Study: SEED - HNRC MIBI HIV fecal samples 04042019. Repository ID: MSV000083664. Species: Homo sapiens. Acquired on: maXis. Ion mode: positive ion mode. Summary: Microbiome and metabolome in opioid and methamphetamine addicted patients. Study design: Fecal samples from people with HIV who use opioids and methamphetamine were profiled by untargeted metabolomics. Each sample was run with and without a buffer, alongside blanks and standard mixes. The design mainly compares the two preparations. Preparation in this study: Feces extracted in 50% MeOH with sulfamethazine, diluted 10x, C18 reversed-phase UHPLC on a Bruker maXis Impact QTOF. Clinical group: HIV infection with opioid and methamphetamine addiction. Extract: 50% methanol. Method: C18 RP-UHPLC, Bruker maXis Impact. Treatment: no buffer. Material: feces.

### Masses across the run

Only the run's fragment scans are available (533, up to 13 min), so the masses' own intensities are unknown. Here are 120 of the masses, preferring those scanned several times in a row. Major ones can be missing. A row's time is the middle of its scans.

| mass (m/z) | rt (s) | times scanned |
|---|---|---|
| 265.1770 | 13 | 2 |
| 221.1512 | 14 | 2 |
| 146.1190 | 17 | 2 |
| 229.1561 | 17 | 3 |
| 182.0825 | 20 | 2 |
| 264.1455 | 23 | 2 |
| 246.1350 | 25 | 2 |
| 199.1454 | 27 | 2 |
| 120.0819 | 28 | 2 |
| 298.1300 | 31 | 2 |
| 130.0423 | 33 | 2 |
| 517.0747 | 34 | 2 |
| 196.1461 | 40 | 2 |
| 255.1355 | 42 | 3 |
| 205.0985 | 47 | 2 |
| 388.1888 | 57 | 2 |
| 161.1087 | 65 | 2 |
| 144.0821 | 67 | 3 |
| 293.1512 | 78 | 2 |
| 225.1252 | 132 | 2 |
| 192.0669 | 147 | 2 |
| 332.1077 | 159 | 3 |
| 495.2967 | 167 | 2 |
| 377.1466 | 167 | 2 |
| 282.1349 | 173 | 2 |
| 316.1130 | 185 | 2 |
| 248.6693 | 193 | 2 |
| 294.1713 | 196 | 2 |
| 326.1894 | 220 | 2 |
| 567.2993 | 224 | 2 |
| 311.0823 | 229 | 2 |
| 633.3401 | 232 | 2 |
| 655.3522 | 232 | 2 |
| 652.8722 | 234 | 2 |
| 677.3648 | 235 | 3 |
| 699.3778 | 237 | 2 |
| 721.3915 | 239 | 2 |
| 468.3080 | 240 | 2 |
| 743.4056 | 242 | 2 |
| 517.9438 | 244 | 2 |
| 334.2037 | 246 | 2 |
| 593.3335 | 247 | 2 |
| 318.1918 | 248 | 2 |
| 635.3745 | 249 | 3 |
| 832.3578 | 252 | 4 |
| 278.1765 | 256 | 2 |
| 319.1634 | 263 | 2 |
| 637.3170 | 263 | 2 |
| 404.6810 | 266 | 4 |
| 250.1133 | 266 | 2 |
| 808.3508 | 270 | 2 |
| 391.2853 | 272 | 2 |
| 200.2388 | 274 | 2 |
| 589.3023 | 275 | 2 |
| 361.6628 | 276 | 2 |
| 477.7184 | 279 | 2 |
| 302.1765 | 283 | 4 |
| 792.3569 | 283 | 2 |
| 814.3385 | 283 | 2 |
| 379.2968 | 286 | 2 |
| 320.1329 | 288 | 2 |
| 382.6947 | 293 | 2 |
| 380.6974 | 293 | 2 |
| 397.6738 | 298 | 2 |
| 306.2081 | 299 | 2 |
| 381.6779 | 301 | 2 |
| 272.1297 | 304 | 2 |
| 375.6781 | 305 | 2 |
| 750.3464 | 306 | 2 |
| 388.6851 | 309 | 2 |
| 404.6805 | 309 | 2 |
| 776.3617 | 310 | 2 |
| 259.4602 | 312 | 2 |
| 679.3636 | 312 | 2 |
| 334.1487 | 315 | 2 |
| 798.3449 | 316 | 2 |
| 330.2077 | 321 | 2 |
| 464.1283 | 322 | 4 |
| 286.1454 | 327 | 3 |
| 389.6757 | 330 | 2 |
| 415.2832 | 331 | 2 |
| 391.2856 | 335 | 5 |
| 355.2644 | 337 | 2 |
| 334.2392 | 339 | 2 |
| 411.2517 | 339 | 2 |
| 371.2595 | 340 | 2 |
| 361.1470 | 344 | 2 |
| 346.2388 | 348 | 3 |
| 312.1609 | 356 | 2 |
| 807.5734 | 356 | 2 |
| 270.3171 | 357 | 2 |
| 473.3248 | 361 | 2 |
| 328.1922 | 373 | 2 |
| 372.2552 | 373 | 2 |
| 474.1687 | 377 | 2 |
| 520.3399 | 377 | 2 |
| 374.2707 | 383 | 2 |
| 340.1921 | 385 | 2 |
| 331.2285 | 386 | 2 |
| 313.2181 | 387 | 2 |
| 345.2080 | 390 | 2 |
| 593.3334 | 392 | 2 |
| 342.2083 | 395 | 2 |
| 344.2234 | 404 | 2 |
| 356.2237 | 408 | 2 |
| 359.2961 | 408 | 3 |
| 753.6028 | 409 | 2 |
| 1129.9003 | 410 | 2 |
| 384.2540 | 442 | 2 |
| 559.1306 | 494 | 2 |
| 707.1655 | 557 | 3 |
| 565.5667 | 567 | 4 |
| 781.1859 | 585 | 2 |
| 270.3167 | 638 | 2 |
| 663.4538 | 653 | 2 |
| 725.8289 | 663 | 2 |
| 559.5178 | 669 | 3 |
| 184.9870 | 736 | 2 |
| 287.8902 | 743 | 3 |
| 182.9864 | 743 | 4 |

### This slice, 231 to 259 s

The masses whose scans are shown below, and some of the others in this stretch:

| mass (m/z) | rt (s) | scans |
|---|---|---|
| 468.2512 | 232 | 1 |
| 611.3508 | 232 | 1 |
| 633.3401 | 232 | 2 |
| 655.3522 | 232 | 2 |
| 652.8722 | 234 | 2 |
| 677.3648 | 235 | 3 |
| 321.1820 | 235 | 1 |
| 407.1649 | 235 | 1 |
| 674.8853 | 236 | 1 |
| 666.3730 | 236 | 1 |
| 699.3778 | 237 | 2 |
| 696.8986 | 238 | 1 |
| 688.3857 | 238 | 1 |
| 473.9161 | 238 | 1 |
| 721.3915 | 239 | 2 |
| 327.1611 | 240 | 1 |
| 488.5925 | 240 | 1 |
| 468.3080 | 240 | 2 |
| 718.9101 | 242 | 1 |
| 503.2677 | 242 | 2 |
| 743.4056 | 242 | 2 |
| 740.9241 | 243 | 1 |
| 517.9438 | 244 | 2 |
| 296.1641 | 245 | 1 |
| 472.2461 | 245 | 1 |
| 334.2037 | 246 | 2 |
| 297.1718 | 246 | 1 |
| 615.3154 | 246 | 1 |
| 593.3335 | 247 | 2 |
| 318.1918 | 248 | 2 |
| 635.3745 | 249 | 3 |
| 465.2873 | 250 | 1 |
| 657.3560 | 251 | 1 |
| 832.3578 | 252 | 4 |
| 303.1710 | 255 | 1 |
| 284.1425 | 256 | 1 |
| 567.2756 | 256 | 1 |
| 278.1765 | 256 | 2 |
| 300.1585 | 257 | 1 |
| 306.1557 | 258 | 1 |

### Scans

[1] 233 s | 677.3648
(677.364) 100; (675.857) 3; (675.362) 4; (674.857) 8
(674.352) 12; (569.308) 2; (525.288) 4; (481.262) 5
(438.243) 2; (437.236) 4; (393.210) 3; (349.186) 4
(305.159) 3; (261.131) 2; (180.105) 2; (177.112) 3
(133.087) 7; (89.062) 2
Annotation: Small ions: 89.062 C4H9O2+. Possible markers: 89.062 (polyethylene glycol unit).

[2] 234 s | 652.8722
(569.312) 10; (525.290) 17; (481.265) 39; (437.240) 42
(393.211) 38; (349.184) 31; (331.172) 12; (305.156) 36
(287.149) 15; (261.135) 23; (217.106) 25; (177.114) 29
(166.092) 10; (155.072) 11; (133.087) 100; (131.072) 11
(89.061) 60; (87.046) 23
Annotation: Small ions: 89.061 C4H9O2+, 87.046 C4H7O2+. Possible markers: 89.061 (polyethylene glycol unit).

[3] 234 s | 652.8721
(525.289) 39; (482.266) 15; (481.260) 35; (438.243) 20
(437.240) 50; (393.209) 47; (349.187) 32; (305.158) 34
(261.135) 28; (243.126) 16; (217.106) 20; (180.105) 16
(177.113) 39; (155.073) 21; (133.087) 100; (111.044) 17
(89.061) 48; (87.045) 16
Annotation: Small ions: 89.061 C4H9O2+, 87.045 C4H7O2+. Possible markers: 89.061 (polyethylene glycol unit).

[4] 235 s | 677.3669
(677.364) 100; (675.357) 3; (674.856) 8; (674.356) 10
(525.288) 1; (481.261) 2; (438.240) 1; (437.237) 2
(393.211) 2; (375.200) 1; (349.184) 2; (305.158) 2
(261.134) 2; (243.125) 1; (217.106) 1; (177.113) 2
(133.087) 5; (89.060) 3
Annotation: Small ions: 89.060 C4H9O2+. Possible markers: 89.060 (polyethylene glycol unit).

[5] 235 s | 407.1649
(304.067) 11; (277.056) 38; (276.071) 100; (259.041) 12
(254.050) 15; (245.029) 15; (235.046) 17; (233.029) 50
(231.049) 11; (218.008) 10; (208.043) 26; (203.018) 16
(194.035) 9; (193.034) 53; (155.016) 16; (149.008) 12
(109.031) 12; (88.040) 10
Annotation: C20H27N2O5S+; most likely C20H26N2O5S as [M+H]+. No structure assigned. (p = 0.81)

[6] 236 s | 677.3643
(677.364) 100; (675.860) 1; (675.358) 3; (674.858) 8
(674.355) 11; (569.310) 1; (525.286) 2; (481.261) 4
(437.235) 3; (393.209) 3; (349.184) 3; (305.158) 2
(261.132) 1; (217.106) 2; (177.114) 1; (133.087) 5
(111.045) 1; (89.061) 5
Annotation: Small ions: 89.061 C4H9O2+. Possible markers: 89.061 (polyethylene glycol unit).

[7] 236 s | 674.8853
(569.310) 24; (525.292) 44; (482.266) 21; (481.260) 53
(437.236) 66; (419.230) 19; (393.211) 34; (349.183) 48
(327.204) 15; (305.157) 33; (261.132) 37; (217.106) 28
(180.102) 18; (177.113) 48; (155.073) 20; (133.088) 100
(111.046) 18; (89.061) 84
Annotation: Small ions: 111.046 C6H7O2+, 89.061 C4H9O2+. Possible markers: 89.061 (polyethylene glycol unit).

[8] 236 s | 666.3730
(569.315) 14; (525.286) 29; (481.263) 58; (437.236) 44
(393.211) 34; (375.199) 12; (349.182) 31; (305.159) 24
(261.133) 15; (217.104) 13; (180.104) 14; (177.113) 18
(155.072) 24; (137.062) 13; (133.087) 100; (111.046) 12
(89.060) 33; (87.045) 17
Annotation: Small ions: 89.060 C4H9O2+, 87.045 C4H7O2+. Possible markers: 89.060 (polyethylene glycol unit).

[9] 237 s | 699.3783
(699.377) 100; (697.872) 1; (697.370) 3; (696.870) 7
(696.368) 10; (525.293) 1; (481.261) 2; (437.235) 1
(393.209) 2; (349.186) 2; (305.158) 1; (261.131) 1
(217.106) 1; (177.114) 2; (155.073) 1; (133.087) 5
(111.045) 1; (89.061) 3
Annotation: Small ions: 89.061 C4H9O2+. Possible markers: 89.061 (polyethylene glycol unit).

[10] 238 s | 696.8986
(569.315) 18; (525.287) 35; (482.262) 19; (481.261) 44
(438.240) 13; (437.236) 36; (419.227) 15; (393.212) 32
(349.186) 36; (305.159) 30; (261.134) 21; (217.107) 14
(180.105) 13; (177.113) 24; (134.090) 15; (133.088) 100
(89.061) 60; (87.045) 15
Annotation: Small ions: 89.061 C4H9O2+, 87.045 C4H7O2+. Possible markers: 89.061 (polyethylene glycol unit).

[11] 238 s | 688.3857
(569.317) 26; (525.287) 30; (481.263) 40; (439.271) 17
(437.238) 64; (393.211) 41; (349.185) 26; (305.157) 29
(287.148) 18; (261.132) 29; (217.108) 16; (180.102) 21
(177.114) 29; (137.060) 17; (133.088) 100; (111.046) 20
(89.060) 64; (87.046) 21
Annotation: Small ions: 89.060 C4H9O2+, 87.046 C4H7O2+. Possible markers: 89.060 (polyethylene glycol unit).

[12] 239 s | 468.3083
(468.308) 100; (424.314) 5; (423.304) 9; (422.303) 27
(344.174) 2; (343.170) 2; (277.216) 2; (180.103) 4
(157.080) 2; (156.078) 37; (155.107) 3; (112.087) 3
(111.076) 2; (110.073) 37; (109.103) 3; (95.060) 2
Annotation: C24H42N3O6+; most likely C24H41N3O6 as [M+H]+. No structure assigned. (p = 0.94)

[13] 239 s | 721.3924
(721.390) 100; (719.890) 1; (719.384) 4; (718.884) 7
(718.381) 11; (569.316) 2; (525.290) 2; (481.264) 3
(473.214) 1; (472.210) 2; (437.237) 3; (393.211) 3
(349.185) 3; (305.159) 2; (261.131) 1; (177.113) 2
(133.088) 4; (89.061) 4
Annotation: Small ions: 89.061 C4H9O2+. Possible markers: 89.061 (polyethylene glycol unit).

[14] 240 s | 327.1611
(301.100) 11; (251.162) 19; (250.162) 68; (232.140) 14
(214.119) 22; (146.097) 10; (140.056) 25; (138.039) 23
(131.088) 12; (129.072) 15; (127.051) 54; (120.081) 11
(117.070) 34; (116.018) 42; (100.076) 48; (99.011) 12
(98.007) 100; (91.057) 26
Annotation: Small ions: 129.072 C10H9+.

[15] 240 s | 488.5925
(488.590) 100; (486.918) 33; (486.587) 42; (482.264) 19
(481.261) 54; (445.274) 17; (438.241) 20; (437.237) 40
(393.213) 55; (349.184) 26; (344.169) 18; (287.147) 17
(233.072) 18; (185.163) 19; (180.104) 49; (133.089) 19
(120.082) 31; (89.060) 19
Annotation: Small ions: 89.060 C4H9O2+. Possible markers: 89.060 (polyethylene glycol unit).

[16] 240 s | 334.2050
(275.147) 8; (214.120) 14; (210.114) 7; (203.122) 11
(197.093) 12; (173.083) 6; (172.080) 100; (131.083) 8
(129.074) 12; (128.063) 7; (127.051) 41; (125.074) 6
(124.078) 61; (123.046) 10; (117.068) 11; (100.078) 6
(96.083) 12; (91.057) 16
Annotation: Tentative composition C19H28NO4+. A better scan would help confirm this. Much of the strong signal is not assigned to this ion.

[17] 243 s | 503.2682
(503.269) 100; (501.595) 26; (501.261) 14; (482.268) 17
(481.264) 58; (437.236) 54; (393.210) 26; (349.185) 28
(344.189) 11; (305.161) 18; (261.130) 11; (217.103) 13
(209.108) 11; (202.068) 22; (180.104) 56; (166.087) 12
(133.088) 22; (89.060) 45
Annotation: Tentative composition C26H40NaO8+. Another ion of the same compound would help confirm this.

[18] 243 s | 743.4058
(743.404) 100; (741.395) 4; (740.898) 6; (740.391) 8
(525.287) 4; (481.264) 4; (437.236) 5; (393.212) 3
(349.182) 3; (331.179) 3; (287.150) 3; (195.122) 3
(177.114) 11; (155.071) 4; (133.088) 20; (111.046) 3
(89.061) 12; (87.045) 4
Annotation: Small ions: 111.046 C6H7O2+, 89.061 C4H9O2+, 87.045 C4H7O2+. Possible markers: 89.061 (polyethylene glycol unit).

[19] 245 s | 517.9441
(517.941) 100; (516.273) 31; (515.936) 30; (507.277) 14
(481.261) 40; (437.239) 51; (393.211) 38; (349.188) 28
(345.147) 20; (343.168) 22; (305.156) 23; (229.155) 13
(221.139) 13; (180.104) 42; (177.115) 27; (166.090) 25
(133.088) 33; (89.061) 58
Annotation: Small ions: 89.061 C4H9O2+. Possible markers: 89.061 (polyethylene glycol unit).

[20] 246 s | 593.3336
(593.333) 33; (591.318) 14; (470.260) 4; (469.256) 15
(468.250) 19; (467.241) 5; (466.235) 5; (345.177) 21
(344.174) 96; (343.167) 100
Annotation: C33H45N4O6+; most likely C33H44N4O6 as [M+H]+. No structure assigned. (p = 0.88). Class: Tetrapyrroles and derivatives.
Ranked candidates for C33H44N4O6 [M+H]+:
- CCC1=C(C)C(=O)NC1CC1=NC(=Cc2[nH]c(CC3NC(=O)C(CC)C3C)c(C)c2CCC(=O)O)C(CCC(=O)O)=C1C (in silico), p=0.12
- CCC=C(C)C(Cc1[nH]c(C=C2N=C(CC3NC(=O)C(C)=C3CC)C(C)=C2CCC(=O)O)c(CCC(=O)O)c1C)NC=O, p=0.04
- something else, p=0.84

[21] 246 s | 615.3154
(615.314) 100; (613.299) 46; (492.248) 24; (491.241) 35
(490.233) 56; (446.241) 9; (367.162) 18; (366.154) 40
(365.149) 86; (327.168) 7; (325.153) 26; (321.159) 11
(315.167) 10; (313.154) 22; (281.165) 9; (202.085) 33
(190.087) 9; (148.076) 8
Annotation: Comes out with scan 20, and together they fit one molecule, C33H44N4O6, as [M+H]+ there and [M+Na]+ here. Tentatively Urobilinogen, CCC1=C(C)C(Cc2[nH]c(Cc3[nH]c(CC4NC(=O)C(C)=C4CC)c(C)c3CCC(=O)O)c(CCC(=O)O)c2C)NC1=O (C33H44N4O6, [M+Na]+). (p = 0.62). Class: Tetrapyrroles and derivatives.
Ranked candidates for C33H44N4O6 [M+Na]+:
- Urobilinogen, CCC1=C(C)C(Cc2[nH]c(Cc3[nH]c(CC4NC(=O)C(C)=C4CC)c(C)c3CCC(=O)O)c(CCC(=O)O)c2C)NC1=O, p=0.62
- CCC1=C(C)C(Cc2[nH]c(Cc3[nH]c(CC4NC(=O)C(CC)=C4C)c(C)c3CCC(=O)O)c(CCC(=O)O)c2C)NC1=O, p=0.05
- something else, p=0.33

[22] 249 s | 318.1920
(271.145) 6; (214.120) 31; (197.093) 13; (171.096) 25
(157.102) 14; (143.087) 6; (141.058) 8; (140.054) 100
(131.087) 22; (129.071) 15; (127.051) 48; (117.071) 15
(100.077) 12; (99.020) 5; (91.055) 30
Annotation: Small ions: 157.102 C12H13+, 131.087 C10H11+, 129.071 C10H9+, 117.071 C9H9+, 91.055 C7H7+. Possible markers: 91.055 (benzyl or tropylium).

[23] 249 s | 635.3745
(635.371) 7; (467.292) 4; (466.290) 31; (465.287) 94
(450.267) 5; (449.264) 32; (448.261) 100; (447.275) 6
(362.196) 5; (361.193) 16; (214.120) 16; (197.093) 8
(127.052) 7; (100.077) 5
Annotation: Likely CC(C)c1nc(CN(C)C(=O)NC(CCN2CCOCC2)C(=O)NC(CCC(N)Cc2ccccc2)Cc2ccccc2)cs1 (C35H50N6O3S, [M+H]+). (p = 0.77). Class: Carboxylic acids and derivatives.
Ranked candidates for C35H50N6O3S [M+H]+:
- CC(C)c1nc(CN(C)C(=O)NC(CCN2CCOCC2)C(=O)NC(CCC(N)Cc2ccccc2)Cc2ccccc2)cs1, p=0.77
- something else, p=0.23

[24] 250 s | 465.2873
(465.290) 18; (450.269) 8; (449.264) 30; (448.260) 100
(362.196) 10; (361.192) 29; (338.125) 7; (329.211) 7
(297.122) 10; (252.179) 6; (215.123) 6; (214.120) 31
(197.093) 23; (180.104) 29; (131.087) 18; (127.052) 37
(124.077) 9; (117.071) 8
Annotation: Ion formula C27H37N4O3+; adduct and structure open. (p = 0.92)

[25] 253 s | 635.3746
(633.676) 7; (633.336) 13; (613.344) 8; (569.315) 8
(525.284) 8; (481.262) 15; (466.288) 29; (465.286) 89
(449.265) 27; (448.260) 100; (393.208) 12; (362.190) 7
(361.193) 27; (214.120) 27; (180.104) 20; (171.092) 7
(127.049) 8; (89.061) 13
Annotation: Likely CC(C)c1nc(CN(C)C(=O)NC(CCN2CCOCC2)C(=O)NC(CCC(N)Cc2ccccc2)Cc2ccccc2)cs1 (C35H50N6O3S, [M+H]+). (p = 0.73). Class: Carboxylic acids and derivatives.
Ranked candidates for C35H50N6O3S [M+H]+:
- CC(C)c1nc(CN(C)C(=O)NC(CCN2CCOCC2)C(=O)NC(CCC(N)Cc2ccccc2)Cc2ccccc2)cs1, p=0.73
- something else, p=0.27

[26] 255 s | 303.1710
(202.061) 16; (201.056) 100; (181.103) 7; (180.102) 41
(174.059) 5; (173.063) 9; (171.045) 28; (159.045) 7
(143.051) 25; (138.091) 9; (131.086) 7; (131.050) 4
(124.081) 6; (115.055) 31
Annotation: Ion formula C17H23N2O3+; adduct and structure open. (p = 0.92). Class: Benzodioxoles.
Ranked candidates:
- NCCCCCNC(=O)C=CC=Cc1ccc2c(c1)OCO2 as [M+H]+ (in silico), p=0.10
- Piperine, O=C(C=CC=Cc1ccc2c(c1)OCO2)N1CCCCC1 as [M+NH4]+, p=0.06
- CN(C)CCCNC(=O)C=CC=Cc1ccc2c(c1)OCO2 as [M+H]+ (in silico), p=0.03
- 5-(1,3-benzodioxol-5-yl)-N-pentylpenta-2,4-dienehydrazide, CCCCCN(N)C(=O)C=CC=Cc1ccc2c(c1)OCO2 as [M+H]+, p=0.03
- something else, p=0.78

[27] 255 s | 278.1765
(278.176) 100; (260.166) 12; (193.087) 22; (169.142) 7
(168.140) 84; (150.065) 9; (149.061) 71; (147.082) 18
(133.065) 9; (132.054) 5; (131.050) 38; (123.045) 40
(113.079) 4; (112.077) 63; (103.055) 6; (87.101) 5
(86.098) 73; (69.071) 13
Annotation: Likely O=C(CCCCc1ccc(O)c(O)c1)N1CCCCC1 (C16H23NO3, [M+H]+). (p = 0.75). Class: Piperidines.
Ranked candidates for C16H23NO3 [M+H]+:
- O=C(CCCCc1ccc(O)c(O)c1)N1CCCCC1, p=0.75
- something else, p=0.25

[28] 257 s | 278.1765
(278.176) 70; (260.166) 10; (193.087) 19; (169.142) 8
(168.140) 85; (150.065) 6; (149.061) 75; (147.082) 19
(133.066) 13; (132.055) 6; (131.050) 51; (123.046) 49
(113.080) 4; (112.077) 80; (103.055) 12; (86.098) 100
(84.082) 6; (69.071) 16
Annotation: Likely O=C(CCCCc1ccc(O)c(O)c1)N1CCCCC1 (C16H23NO3, [M+H]+). (p = 0.75). Class: Piperidines.
Ranked candidates for C16H23NO3 [M+H]+:
- O=C(CCCCc1ccc(O)c(O)c1)N1CCCCC1, p=0.75
- something else, p=0.25

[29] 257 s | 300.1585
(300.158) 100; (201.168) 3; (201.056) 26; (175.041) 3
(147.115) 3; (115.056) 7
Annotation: Elutes with scan 27, and the two masses fit one molecule, C16H23NO3, as [M+H]+ there and [M+Na]+ here. So this ion is probably C16H23NNaO3+.

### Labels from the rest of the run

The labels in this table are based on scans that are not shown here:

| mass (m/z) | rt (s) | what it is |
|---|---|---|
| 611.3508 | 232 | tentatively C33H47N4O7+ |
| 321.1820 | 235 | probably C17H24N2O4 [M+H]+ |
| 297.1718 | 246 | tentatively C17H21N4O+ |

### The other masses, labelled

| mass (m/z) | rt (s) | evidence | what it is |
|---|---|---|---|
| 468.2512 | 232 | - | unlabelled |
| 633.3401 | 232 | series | probably a PEG-type polymer or detergent, one of a series 44.026 Da apart in neutral mass |
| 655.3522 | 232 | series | probably a PEG-type polymer or detergent, one of a series 44.026 Da apart in neutral mass |
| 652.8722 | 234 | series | probably a PEG-type polymer or detergent, one of a series 44.026 Da apart in neutral mass |
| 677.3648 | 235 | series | probably a PEG-type polymer or detergent, one of a series 44.026 Da apart in neutral mass |
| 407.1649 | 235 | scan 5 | probably C20H26N2O5S [M+H]+ |
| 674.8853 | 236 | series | probably a PEG-type polymer or detergent, one of a series 44.026 Da apart in neutral mass |
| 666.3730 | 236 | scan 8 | unlabelled |
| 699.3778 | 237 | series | probably a PEG-type polymer or detergent, one of a series 44.026 Da apart in neutral mass |
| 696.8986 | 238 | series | probably a PEG-type polymer or detergent, one of a series 44.026 Da apart in neutral mass |
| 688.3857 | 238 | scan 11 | unlabelled |
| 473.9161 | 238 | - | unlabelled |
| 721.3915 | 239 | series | probably a PEG-type polymer or detergent, one of a series 44.026 Da apart in neutral mass |
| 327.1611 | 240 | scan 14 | unlabelled |
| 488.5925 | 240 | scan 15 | unlabelled |
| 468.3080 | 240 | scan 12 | probably C24H41N3O6 [M+H]+ |
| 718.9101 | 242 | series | probably a PEG-type polymer or detergent, one of a series 44.026 Da apart in neutral mass |
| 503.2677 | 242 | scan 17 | tentatively C26H40NaO8+ |
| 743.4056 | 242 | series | probably a PEG-type polymer or detergent, one of a series 44.026 Da apart in neutral mass |
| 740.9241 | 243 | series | probably a PEG-type polymer or detergent, one of a series 44.026 Da apart in neutral mass |
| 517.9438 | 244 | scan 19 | unlabelled |
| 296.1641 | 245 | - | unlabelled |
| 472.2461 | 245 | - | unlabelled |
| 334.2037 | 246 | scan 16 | tentatively C19H28NO4+ (the spectrum may be mixed) |
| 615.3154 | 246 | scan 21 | tentatively Urobilinogen, C33H44N4O6 [M+Na]+ |
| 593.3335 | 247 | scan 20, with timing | probably [M+H]+ of the molecule that gives 615.3154 (tentatively Urobilinogen) |
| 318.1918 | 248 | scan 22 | unlabelled |
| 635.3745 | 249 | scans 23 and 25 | likely CC(C)c1nc(CN(C)C(=O)NC(CCN2CCOCC2)C(=O)NC(CCC(N)Cc2ccccc2)Cc2ccccc2)cs1, C35H50N6O3S [M+H]+ |
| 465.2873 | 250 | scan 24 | C27H37N4O3+ |
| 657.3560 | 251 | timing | probably [M+Na]+ of the molecule that gives 635.3745 (C35H50N6O3S) |
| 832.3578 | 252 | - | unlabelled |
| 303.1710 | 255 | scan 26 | C17H23N2O3+ |
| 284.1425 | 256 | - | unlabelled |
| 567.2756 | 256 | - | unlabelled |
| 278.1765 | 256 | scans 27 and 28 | likely O=C(CCCCc1ccc(O)c(O)c1)N1CCCCC1, C16H23NO3 [M+H]+ |
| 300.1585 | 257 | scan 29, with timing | probably [M+Na]+ of the molecule that gives 278.1765 (likely O=C(CCCCc1ccc(O)c(O)c1)N1CCCCC1) |
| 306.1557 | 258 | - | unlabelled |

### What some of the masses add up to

- At 246 s, 2 masses probably come from one molecule, tentatively Urobilinogen (C33H44N4O6): 615.3154 [M+Na]+ and 593.3335 [M+H]+.
- At 249 s, 2 masses probably come from one molecule, likely CC(C)c1nc(CN(C)C(=O)NC(CCN2CCOCC2)C(=O)NC(CCC(N)Cc2ccccc2)Cc2ccccc2)cs1 (C35H50N6O3S): 635.3745 [M+H]+ and 657.3560 [M+Na]+.
- At 256 s, 2 masses probably come from one molecule, likely O=C(CCCCc1ccc(O)c(O)c1)N1CCCCC1 (C16H23NO3): 278.1765 [M+H]+ and 300.1585 [M+Na]+.